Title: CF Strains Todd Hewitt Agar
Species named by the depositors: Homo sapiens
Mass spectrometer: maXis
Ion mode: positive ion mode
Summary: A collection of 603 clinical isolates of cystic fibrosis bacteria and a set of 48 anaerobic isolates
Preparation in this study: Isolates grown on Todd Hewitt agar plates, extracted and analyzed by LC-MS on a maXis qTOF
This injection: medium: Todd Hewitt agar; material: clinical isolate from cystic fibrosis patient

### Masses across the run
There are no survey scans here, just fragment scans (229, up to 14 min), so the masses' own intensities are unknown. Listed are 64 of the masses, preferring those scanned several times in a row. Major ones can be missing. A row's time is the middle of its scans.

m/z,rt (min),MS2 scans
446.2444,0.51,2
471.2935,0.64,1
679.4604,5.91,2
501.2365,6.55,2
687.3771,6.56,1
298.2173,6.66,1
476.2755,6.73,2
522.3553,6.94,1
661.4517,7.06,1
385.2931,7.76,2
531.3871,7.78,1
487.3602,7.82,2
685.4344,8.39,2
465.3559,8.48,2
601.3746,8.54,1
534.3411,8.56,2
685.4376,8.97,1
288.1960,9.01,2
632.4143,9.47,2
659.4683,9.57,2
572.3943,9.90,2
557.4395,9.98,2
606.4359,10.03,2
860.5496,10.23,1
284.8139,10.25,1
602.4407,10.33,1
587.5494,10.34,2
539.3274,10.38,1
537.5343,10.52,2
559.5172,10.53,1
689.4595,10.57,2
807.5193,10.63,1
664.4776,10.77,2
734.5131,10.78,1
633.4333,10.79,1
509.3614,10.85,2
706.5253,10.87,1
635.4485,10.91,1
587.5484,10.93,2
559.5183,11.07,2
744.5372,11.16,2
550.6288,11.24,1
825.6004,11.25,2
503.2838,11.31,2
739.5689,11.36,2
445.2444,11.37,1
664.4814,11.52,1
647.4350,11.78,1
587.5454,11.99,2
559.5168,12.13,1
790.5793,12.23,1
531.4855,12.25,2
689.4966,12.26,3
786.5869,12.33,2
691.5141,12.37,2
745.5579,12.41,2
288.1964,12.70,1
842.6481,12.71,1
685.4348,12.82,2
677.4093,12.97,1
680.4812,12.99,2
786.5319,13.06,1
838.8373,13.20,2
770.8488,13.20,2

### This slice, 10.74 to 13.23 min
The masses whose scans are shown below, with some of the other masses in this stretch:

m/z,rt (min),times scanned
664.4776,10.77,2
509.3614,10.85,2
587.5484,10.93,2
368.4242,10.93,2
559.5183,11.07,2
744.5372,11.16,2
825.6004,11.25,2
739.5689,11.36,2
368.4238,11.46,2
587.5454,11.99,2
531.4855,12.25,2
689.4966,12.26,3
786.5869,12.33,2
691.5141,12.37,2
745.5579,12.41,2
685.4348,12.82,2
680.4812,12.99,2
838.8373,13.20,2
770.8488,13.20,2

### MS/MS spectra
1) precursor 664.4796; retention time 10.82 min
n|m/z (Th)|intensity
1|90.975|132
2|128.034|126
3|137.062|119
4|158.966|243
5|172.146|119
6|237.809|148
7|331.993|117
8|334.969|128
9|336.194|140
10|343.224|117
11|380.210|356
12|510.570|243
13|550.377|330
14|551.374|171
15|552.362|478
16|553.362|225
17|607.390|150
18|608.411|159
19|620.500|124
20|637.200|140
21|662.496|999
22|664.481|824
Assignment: By mass alone: 128.034 C5H6NO3+.

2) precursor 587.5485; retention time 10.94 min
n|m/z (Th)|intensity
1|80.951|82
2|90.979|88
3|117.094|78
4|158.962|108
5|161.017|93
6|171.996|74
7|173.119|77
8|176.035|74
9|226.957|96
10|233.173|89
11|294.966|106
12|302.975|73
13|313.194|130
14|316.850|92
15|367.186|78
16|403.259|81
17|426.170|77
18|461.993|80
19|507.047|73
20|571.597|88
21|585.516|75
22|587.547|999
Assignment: Best ion formula, uncertain: C36H72N2NaO2+. Another ion of the same compound would help confirm this.

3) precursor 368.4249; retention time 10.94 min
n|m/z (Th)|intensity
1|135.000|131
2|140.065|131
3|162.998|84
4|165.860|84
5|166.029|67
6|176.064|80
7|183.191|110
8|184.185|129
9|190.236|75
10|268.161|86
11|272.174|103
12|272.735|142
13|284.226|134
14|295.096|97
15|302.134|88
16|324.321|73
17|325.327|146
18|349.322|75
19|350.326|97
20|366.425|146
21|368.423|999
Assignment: Best ion formula, uncertain: C25H54N+. A better scan would help confirm this. Some main peaks are unassigned, so the spectrum may be mixed.

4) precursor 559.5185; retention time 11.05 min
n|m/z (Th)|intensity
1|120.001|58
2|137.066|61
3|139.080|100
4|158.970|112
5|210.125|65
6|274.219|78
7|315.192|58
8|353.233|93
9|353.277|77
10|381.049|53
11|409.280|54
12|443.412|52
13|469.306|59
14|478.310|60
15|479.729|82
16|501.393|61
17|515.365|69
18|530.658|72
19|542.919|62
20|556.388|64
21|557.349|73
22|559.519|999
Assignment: Best ion formula, uncertain: C34H68N2NaO2+. Another ion of the same compound would help confirm this.

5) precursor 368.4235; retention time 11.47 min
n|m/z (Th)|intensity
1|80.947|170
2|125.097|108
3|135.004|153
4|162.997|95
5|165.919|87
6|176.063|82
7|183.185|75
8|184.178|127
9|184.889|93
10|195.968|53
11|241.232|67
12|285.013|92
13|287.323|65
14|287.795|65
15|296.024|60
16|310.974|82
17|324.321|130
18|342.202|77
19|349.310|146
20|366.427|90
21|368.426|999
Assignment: Best ion formula, uncertain: C25H54N+. A better scan would help confirm this.

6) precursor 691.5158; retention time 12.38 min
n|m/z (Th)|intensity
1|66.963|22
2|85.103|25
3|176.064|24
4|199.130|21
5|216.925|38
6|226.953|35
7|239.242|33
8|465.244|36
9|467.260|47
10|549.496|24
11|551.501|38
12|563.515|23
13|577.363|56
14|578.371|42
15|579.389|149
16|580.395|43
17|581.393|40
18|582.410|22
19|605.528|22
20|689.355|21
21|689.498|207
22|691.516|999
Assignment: Candidate ion formulas, none certain: C41H71O8+, score 0.33.

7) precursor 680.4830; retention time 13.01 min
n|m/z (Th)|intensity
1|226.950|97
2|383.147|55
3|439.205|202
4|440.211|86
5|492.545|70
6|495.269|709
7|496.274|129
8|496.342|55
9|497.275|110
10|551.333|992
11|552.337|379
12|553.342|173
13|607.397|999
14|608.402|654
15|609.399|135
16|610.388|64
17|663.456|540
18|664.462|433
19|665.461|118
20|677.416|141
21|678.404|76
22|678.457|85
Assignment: Best ion formula, uncertain: C42H67NO4P+.

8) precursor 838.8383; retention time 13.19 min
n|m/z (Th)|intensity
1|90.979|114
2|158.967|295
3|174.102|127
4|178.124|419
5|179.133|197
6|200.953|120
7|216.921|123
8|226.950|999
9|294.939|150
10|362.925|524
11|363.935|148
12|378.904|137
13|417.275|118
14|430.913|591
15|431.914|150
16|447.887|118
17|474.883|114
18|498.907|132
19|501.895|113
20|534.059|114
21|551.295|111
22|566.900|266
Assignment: Likely salt cluster ion. A better scan would help confirm this. Confidence 0.70.

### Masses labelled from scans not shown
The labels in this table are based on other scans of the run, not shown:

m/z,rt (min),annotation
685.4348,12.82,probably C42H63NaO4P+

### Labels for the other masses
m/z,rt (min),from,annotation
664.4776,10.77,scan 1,unlabelled
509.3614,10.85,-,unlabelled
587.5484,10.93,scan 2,tentatively C36H72N2NaO2+
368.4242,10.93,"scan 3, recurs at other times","tentatively C25H54N+ (the spectrum may be mixed) (perhaps background, or a peak's tail)"
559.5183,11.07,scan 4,tentatively C34H68N2NaO2+
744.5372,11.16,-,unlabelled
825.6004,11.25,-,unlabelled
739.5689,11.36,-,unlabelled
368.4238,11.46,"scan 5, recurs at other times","tentatively C25H54N+ (perhaps background, or a peak's tail)"
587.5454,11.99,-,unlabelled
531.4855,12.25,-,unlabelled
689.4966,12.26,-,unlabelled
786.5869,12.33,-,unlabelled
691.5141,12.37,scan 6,unlabelled
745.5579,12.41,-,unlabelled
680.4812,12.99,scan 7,tentatively C42H67NO4P+
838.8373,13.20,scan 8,probably a salt cluster ion
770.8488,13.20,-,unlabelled